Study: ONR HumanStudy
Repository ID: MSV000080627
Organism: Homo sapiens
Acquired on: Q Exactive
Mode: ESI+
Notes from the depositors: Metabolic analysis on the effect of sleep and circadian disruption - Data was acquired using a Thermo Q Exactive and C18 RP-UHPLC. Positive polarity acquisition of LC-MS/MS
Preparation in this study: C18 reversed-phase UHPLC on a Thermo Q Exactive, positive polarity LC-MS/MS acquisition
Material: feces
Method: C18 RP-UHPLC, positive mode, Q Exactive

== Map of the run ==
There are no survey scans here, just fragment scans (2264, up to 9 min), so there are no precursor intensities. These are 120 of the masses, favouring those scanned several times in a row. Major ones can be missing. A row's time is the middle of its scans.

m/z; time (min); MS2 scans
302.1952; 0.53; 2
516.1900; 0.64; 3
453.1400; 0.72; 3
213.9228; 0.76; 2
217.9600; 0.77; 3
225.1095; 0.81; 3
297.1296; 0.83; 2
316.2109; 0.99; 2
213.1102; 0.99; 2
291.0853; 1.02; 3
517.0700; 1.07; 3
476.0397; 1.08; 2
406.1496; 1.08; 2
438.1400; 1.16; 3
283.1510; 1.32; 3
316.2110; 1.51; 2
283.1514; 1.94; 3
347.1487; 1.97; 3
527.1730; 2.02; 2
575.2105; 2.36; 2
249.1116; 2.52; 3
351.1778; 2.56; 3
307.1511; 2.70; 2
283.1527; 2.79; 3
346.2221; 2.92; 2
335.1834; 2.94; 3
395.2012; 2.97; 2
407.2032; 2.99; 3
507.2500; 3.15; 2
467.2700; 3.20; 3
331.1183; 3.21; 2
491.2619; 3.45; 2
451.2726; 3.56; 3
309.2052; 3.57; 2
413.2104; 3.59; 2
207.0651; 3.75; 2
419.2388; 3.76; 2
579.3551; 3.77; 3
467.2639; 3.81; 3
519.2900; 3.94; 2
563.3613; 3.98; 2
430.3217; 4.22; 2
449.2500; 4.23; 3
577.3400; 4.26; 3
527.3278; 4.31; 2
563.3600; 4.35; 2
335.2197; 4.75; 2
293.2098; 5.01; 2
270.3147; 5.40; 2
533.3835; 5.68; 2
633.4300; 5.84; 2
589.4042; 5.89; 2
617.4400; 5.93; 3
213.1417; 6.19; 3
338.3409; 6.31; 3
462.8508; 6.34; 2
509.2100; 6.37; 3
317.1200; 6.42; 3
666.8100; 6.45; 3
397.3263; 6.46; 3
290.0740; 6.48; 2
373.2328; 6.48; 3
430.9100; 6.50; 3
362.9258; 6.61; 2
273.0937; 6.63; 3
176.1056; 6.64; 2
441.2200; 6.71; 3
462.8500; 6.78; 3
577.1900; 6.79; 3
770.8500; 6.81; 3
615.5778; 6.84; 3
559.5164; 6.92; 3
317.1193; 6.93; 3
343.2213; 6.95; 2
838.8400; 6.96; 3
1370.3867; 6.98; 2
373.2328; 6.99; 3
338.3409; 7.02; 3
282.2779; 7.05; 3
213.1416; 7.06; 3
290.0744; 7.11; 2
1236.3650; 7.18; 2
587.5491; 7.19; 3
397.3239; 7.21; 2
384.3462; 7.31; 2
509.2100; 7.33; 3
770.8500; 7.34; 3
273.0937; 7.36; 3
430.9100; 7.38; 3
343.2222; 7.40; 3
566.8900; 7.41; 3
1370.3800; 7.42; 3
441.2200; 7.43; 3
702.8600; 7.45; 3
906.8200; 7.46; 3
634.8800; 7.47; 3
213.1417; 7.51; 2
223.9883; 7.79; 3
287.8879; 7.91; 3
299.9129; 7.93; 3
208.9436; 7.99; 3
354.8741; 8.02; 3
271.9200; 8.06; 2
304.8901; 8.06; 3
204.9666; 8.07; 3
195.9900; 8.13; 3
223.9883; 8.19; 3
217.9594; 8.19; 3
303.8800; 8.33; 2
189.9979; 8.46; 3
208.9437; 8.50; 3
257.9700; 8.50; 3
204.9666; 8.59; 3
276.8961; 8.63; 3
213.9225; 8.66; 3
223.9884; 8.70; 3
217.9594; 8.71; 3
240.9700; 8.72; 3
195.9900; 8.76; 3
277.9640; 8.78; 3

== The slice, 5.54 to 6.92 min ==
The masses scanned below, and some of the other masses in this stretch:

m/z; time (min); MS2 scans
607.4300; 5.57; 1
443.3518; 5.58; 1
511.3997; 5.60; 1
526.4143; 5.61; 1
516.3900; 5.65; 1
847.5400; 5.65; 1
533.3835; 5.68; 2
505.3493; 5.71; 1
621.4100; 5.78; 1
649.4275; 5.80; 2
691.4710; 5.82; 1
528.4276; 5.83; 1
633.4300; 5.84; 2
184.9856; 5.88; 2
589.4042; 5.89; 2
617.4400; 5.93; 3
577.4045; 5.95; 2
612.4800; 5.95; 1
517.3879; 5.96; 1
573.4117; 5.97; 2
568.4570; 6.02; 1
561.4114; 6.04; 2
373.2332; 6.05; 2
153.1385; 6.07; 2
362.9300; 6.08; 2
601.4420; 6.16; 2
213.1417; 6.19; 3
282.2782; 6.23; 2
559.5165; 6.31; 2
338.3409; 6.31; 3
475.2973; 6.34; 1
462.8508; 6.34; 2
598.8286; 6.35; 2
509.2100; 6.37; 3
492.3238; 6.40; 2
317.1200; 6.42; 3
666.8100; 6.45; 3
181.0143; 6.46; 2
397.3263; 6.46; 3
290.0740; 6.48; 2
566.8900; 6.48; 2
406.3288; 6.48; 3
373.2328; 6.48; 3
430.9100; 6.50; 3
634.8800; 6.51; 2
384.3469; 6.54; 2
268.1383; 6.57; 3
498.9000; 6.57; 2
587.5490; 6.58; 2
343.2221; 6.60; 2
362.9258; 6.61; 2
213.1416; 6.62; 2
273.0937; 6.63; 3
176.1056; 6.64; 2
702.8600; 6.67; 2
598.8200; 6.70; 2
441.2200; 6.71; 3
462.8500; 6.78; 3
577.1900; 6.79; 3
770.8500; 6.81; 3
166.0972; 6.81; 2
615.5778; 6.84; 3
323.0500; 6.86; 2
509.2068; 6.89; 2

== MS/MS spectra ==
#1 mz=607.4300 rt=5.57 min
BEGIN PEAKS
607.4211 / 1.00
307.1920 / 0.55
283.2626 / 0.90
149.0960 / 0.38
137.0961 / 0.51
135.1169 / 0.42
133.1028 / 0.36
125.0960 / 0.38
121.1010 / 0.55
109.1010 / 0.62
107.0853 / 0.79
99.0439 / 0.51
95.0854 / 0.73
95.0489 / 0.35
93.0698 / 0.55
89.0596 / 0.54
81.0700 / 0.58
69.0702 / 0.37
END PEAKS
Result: Low-mass fragments fit 89.0596 C4H9O2+, 69.0702 C5H9+. Often a marker: 89.0596 (polyethylene glycol unit); isomers are possible.

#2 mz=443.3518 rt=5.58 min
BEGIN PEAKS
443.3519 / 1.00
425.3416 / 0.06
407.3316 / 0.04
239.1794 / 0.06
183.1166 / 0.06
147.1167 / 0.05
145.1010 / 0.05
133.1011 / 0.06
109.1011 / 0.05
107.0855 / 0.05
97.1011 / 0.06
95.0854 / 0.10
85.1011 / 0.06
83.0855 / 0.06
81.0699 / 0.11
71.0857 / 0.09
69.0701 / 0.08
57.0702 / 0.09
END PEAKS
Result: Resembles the [M+H-H2O]+ spectrum of cholestan-6-oxo-3,5-diol (LMST01010126) (CC(C)CCCC(C)C1CCC2C3CC(=O)C4(O)CC(O)CCC4(C)C3CCC12C, m/z 401.3414); the precursor differs by +C2H2O. 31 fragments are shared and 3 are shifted. Ion formula C29H47O3+. The formula is firmer than the structure.
Annotated peaks: 443.3519 precursor; 425.3416 C29H45O2+ (H2O lost); 407.3316 C29H43O+ (2 H2O lost); 147.1167 C11H15+; 145.1010 C11H13+; 133.1011 C10H13+; 109.1011 C8H13+; 107.0855 C8H11+; 97.1011 C7H13+; 95.0854 C7H11+; 83.0855 C6H11+; 81.0699 C6H9+; 71.0857 C5H11+; 69.0701 C5H9+; 57.0702 C4H9+

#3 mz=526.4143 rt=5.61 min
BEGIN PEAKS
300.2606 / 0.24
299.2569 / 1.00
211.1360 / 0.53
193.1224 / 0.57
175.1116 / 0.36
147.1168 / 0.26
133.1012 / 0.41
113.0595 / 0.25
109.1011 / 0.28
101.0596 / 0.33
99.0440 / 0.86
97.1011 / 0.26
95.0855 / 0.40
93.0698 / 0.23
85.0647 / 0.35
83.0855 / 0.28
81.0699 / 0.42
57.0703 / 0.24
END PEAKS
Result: Ion formula C30H56NO6+; adduct and structure open.
Annotated peaks: 299.2569 C18H35O3+; 193.1224 C12H17O2+; 175.1116 C12H15O+; 147.1168 C11H15+; 133.1012 C10H13+; 113.0595 C6H9O2+; 109.1011 C8H13+; 101.0596 C5H9O2+; 99.0440 C5H7O2+; 97.1011 C7H13+; 95.0855 C7H11+; 93.0698 C7H9+; 85.0647 C5H9O+; 83.0855 C6H11+; 81.0699 C6H9+; 57.0703 C4H9+

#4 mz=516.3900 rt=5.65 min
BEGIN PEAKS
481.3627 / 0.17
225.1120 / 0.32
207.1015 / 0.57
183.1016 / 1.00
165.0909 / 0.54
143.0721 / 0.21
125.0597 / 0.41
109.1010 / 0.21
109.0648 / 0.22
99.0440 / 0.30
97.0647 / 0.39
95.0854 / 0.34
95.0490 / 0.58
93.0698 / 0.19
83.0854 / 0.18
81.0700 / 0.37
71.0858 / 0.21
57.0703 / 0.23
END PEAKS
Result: Ion formula C28H54NO7+; adduct and structure open.
Annotated peaks: 225.1120 C12H17O4+; 207.1015 C12H15O3+; 183.1016 C10H15O3+; 165.0909 C10H13O2+; 125.0597 C7H9O2+; 109.1010 C8H13+; 109.0648 C7H9O+; 99.0440 C5H7O2+; 97.0647 C6H9O+; 95.0854 C7H11+; 95.0490 C6H7O+; 93.0698 C7H9+; 83.0854 C6H11+; 81.0700 C6H9+; 71.0858 C5H11+; 57.0703 C4H9+

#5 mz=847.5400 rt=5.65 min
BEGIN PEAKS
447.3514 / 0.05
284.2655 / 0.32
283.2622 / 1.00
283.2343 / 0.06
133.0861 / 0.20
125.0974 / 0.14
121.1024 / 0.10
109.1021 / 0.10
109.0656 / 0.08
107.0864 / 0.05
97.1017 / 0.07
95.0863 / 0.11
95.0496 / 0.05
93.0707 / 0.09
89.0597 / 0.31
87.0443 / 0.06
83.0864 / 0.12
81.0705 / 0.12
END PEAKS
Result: Low-mass fragments fit 121.1024 C9H13+, 109.1021 C8H13+, 107.0864 C8H11+, 97.1017 C7H13+, 95.0863 C7H11+, 93.0707 C7H9+, 89.0597 C4H9O2+, 87.0443 C4H7O2+, 83.0864 C6H11+, 81.0705 C6H9+. Often a marker: 89.0597 (polyethylene glycol unit); isomers are possible.

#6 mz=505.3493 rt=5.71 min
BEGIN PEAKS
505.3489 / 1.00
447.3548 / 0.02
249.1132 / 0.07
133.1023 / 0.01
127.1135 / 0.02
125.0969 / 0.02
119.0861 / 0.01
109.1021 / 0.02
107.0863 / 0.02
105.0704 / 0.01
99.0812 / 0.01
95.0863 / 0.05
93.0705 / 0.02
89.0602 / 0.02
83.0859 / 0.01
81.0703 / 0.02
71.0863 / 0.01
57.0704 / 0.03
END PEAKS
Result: Ion C28H50NaO6+, likely [M+Na]+ of C28H50O6; structure open.
Annotated peaks: 505.3489 precursor; 249.1132 C14H17O4+; 133.1023 C10H13+; 119.0861 C9H11+; 109.1021 C8H13+; 107.0863 C8H11+; 105.0704 C8H9+; 99.0812 C6H11O+; 95.0863 C7H11+; 93.0705 C7H9+; 83.0859 C6H11+; 81.0703 C6H9+; 71.0863 C5H11+; 57.0704 C4H9+

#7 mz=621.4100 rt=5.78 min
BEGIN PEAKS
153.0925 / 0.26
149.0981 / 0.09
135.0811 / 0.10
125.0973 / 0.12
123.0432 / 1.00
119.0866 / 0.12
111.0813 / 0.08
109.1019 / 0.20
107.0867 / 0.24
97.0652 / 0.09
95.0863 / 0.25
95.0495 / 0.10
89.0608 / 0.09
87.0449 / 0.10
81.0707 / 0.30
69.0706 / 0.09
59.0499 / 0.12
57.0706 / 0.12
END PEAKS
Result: Low-mass fragments fit 109.1019 C8H13+, 107.0867 C8H11+, 95.0863 C7H11+, 89.0608 C4H9O2+, 87.0449 C4H7O2+, 81.0707 C6H9+, 69.0706 C5H9+, 59.0499 C3H7O+, 57.0706 C4H9+. Formula candidates: C39H57O6+, score 0.11.

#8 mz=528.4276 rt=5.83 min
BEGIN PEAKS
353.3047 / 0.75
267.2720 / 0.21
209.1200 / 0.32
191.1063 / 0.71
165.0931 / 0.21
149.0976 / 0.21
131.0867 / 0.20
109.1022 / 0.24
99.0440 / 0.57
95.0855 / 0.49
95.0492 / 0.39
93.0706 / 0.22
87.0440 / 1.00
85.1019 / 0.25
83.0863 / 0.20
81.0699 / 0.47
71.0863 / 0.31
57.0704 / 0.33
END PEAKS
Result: Ion formula C30H58NO6+; adduct and structure open.
Annotated peaks: 353.3047 C22H41O3+; 191.1063 C12H15O2+; 149.0976 C10H13O+; 131.0867 C10H11+; 109.1022 C8H13+; 99.0440 C5H7O2+; 95.0855 C7H11+; 95.0492 C6H7O+; 93.0706 C7H9+; 87.0440 C4H7O2+; 85.1019 C6H13+; 83.0863 C6H11+; 81.0699 C6H9+; 71.0863 C5H11+; 57.0704 C4H9+

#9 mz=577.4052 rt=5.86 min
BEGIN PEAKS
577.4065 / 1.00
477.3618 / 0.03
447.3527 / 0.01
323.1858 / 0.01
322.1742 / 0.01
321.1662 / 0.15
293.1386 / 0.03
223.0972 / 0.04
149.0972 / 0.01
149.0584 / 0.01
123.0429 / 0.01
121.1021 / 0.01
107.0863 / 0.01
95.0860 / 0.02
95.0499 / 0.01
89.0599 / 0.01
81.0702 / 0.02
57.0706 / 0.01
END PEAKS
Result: Ion C32H58NaO7+, likely [M+Na]+ of C32H58O7; structure open.
Annotated peaks: 577.4065 precursor; 477.3618 C29H49O5+; 321.1662 C16H26NaO5+; 223.0972 C12H15O4+; 149.0972 C10H13O+; 121.1021 C9H13+; 107.0863 C8H11+; 95.0860 C7H11+; 95.0499 C6H7O+; 81.0702 C6H9+; 57.0706 C4H9+

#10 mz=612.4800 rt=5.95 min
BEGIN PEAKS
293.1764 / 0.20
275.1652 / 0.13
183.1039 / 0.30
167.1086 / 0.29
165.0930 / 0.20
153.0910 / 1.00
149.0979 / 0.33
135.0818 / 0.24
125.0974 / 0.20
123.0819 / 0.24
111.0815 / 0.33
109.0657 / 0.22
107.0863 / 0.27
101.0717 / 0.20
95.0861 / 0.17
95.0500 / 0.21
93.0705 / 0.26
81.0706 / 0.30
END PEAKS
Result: Ion formula probably C35H66NO7+.
Annotated peaks: 293.1764 C17H25O4+; 275.1652 C17H23O3+; 153.0910 C9H13O2+; 135.0818 C9H11O+; 111.0815 C7H11O+; 109.0657 C7H9O+; 107.0863 C8H11+; 95.0861 C7H11+; 95.0500 C6H7O+; 93.0705 C7H9+; 81.0706 C6H9+

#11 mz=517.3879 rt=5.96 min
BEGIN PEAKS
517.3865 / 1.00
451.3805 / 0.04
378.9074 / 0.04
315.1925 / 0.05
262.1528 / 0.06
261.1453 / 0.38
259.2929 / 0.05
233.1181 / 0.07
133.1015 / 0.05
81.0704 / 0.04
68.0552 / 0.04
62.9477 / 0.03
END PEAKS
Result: Ion C30H54NaO5+, likely [M+Na]+ of C30H54O5; structure open.
Annotated peaks: 517.3865 precursor; 451.3805 C28H51O4+ (C2H3NaO lost); 315.1925 C18H28NaO3+; 261.1453 C14H22NaO3+; 233.1181 C14H17O3+; 133.1015 C10H13+; 81.0704 C6H9+

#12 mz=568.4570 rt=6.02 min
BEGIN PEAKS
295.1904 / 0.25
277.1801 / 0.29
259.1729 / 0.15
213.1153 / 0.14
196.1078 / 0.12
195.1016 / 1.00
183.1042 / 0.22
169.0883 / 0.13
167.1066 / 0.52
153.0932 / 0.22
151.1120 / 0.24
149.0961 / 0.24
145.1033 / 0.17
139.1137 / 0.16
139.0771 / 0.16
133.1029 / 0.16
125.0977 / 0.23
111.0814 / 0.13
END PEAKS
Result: Ion formula C33H62NO6+; adduct and structure open.
Annotated peaks: 295.1904 C17H27O4+; 277.1801 C17H25O3+; 195.1016 C11H15O3+; 167.1066 C10H15O2+; 151.1120 C10H15O+; 149.0961 C10H13O+; 111.0814 C7H11O+

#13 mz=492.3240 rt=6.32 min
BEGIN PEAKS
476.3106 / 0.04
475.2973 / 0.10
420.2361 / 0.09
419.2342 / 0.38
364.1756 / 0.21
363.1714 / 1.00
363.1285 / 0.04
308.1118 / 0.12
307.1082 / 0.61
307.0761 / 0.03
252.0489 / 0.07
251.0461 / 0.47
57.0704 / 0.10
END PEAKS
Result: Tentatively bis(2,4-ditert-butylphenyl) hydrogen phosphate, CC(C)(C)c1ccc(OP(=O)(O)Oc2ccc(C(C)(C)C)cc2C(C)(C)C)c(C(C)(C)C)c1 (C28H43O4P, [M+NH4]+). Likely class: Organic phosphoric acids and derivatives.
Chance of each structure for C28H43O4P [M+NH4]+: bis(2,4-ditert-butylphenyl) hydrogen phosphate, CC(C)(C)c1ccc(OP(=O)(O)Oc2ccc(C(C)(C)C)cc2C(C)(C)C)c(C(C)(C)C)c1: 0.64; bis(2,6-ditert-butylphenyl) hydrogen phosphate, CC(C)(C)c1cccc(C(C)(C)C)c1OP(=O)(O)Oc1c(C(C)(C)C)cccc1C(C)(C)C: 0.04; bis(3,5-ditert-butylphenyl) hydrogen phosphate, CC(C)(C)c1cc(OP(=O)(O)Oc2cc(C(C)(C)C)cc(C(C)(C)C)c2)cc(C(C)(C)C)c1: 0.03; not listed: 0.29
Annotated peaks: 475.2973 C28H44O4P+ (NH3 lost); 419.2342 C24H36O4P+ (C4H11N lost); 363.1714 C20H28O4P+; 307.1082 C16H20O4P+; 251.0461 C12H12O4P+; 57.0704 C4H9+

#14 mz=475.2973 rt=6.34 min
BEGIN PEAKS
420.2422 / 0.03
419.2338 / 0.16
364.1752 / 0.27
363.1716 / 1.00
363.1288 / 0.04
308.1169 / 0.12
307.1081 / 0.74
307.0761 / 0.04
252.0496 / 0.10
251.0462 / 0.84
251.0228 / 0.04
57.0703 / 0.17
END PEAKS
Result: Elutes with scan 13, and the two masses fit one molecule, C28H43O4P, as [M+NH4]+ there and [M+H]+ here. So this ion is probably C28H44O4P+.
Annotated peaks: 419.2338 C24H36O4P+ (C4H8 lost); 363.1716 C20H28O4P+; 307.1081 C16H20O4P+; 251.0462 C12H12O4P+; 57.0703 C4H9+

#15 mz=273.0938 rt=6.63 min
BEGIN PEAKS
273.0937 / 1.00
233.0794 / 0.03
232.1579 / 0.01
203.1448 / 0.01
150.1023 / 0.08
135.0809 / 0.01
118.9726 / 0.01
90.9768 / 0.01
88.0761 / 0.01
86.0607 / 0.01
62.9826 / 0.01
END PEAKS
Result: Low-mass fragments fit 88.0761 C4H10NO+, 86.0607 C4H8NO+.

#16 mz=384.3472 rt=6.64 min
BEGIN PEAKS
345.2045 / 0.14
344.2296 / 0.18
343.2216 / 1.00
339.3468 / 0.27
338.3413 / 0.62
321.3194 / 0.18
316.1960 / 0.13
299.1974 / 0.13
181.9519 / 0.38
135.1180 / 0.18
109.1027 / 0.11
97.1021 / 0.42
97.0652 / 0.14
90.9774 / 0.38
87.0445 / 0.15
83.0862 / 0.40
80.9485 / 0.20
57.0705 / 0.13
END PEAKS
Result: Ion formula probably C23H46NO3+. Some main peaks are unassigned, so the spectrum may be mixed.

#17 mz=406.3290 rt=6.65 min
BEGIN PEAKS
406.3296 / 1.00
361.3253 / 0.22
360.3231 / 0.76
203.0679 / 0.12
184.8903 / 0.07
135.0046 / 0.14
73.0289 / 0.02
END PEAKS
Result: Ion formula probably C25H44NO3+. This scan alone may not settle the call.
Chance of each structure for C25H43NO3 [M+H]+: 2-amino-3-(4-hexadecoxyphenyl)propanoic acid, CCCCCCCCCCCCCCCCOc1ccc(CC(N)C(=O)O)cc1: 0.29; 2-(hexadecylamino)-3-(4-hydroxyphenyl)propanoic acid, CCCCCCCCCCCCCCCCNC(Cc1ccc(O)cc1)C(=O)O: 0.07; 2-(1-methyl-4-octadecanoylpyrrol-2-yl)acetic acid, CCCCCCCCCCCCCCCCCC(=O)c1cc(CC(=O)O)n(C)c1: 0.05; not listed: 0.59
Annotated peaks: 406.3296 precursor; 360.3231 C24H42NO+ (CH2O2 lost)

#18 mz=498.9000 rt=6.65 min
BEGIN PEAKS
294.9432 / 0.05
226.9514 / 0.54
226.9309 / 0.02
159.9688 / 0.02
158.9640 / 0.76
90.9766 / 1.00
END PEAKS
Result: Likely salt cluster ion.

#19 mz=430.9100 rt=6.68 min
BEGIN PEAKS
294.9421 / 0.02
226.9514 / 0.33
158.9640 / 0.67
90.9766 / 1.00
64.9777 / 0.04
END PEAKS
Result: Likely salt cluster ion.

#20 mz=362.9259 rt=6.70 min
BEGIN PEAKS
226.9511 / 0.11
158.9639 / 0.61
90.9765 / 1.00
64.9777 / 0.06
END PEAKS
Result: Likely salt cluster ion.

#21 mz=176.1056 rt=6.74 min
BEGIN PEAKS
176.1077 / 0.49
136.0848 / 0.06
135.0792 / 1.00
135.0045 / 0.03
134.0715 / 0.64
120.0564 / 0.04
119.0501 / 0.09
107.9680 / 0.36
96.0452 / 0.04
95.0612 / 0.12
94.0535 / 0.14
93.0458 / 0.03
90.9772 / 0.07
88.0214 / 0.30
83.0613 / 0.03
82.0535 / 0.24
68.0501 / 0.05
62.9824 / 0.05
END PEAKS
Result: Ion formula probably C11H14NO+.
Annotated peaks: 176.1077 precursor; 135.0792 C9H11O+ (C2H3N lost); 119.0501 C8H7O+ (C3H7N lost); 68.0501 C4H6N+

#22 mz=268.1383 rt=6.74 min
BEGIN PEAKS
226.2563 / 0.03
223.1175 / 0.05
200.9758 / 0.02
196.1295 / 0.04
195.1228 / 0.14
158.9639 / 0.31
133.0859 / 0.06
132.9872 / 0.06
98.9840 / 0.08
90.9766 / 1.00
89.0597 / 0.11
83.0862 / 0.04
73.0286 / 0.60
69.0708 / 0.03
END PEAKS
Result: Low-mass fragments fit 89.0597 C4H9O2+, 73.0286 C3H5O2+.

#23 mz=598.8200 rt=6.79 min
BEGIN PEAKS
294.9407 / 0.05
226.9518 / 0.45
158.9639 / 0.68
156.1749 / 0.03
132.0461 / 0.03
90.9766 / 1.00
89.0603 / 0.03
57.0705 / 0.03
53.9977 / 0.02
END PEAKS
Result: Likely inorganic or metal-containing ion.

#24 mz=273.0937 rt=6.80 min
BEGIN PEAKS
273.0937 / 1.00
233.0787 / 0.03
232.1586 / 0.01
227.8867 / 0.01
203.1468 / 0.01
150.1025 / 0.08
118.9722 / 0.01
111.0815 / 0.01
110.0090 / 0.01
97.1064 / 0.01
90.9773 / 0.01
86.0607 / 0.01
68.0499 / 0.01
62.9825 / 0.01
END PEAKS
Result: Low-mass fragments fit 86.0607 C4H8NO+, 68.0499 C4H6N+.

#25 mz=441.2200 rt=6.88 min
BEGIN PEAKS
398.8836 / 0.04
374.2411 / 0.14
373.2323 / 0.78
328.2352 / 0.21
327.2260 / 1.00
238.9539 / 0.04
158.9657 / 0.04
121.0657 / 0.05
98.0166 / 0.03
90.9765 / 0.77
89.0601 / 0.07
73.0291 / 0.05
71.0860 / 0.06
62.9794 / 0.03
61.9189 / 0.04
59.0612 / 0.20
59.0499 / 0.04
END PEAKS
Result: Low-mass fragments fit 89.0601 C4H9O2+, 71.0860 C5H11+, 59.0612 C2H7N2+.

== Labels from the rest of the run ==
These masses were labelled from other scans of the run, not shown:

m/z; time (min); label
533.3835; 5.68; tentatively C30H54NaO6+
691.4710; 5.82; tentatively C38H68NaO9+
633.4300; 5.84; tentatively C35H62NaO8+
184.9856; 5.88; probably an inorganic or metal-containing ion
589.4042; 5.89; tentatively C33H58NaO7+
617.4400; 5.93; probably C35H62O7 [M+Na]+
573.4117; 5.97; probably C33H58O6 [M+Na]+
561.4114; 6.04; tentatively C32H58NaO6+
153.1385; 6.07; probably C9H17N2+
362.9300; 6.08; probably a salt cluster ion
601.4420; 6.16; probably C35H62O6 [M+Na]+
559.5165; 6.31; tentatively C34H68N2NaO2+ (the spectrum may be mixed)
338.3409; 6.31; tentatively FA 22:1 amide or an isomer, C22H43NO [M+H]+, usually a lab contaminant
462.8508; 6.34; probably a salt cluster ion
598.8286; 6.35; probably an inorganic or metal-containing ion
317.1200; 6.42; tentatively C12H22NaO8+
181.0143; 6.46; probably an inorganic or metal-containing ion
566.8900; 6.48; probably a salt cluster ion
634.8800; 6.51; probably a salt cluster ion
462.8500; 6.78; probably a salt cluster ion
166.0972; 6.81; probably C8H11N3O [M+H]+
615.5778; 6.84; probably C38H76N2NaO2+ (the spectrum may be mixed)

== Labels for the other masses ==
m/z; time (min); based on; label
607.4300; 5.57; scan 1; unlabelled
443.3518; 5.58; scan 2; C29H47O3+
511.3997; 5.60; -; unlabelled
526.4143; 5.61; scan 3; C30H56NO6+
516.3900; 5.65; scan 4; C28H54NO7+
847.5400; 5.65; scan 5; unlabelled
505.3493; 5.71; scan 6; probably C28H50O6 [M+Na]+
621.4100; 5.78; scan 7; unlabelled
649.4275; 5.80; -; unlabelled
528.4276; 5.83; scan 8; C30H58NO6+
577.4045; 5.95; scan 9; probably C32H58O7 [M+Na]+
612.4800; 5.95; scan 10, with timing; probably [M+NH4]+ of the molecule that gives 617.4400 (C35H62O7)
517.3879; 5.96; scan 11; probably C30H54O5 [M+Na]+
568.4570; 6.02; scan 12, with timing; probably [M+NH4]+ of the molecule that gives 573.4117 (C33H58O6)
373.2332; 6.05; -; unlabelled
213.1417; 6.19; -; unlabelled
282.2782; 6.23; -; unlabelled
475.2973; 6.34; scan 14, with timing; probably [M+H]+ of the molecule that gives 492.3238 (C28H43O4P), usually a lab contaminant
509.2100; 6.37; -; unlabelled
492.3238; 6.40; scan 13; tentatively bis(2,4-ditert-butylphenyl) hydrogen phosphate, C28H43O4P [M+NH4]+, usually a lab contaminant
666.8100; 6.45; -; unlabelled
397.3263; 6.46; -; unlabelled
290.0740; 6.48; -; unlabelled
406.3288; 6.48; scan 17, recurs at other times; tentatively C25H44NO3+ (perhaps background, or a peak's tail)
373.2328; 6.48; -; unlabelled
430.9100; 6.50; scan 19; probably a salt cluster ion
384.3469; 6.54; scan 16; tentatively C23H46NO3+ (the spectrum may be mixed)
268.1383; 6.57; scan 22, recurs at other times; unlabelled (perhaps background, or a peak's tail)
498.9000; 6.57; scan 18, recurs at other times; probably a salt cluster ion (perhaps background, or a peak's tail)
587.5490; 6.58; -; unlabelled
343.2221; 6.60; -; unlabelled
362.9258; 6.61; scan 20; probably a salt cluster ion
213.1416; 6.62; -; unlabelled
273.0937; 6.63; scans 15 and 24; unlabelled
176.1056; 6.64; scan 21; tentatively C11H14NO+
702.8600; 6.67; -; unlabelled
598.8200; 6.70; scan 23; probably an inorganic or metal-containing ion
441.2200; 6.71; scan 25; unlabelled
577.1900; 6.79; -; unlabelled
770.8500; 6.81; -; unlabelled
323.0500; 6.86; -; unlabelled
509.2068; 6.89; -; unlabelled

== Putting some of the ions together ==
- At 5.93 min, 2 masses probably come from one molecule, C35H62O7: 617.4400 [M+Na]+ and 612.4800 [M+NH4]+.
- At 5.97 min, 2 masses probably come from one molecule, C33H58O6: 573.4117 [M+Na]+ and 568.4570 [M+NH4]+.
- At 6.40 min, 2 masses probably come from one molecule, tentatively bis(2,4-ditert-butylphenyl) hydrogen phosphate (C28H43O4P), usually a lab contaminant: 492.3238 [M+NH4]+ and 475.2973 [M+H]+.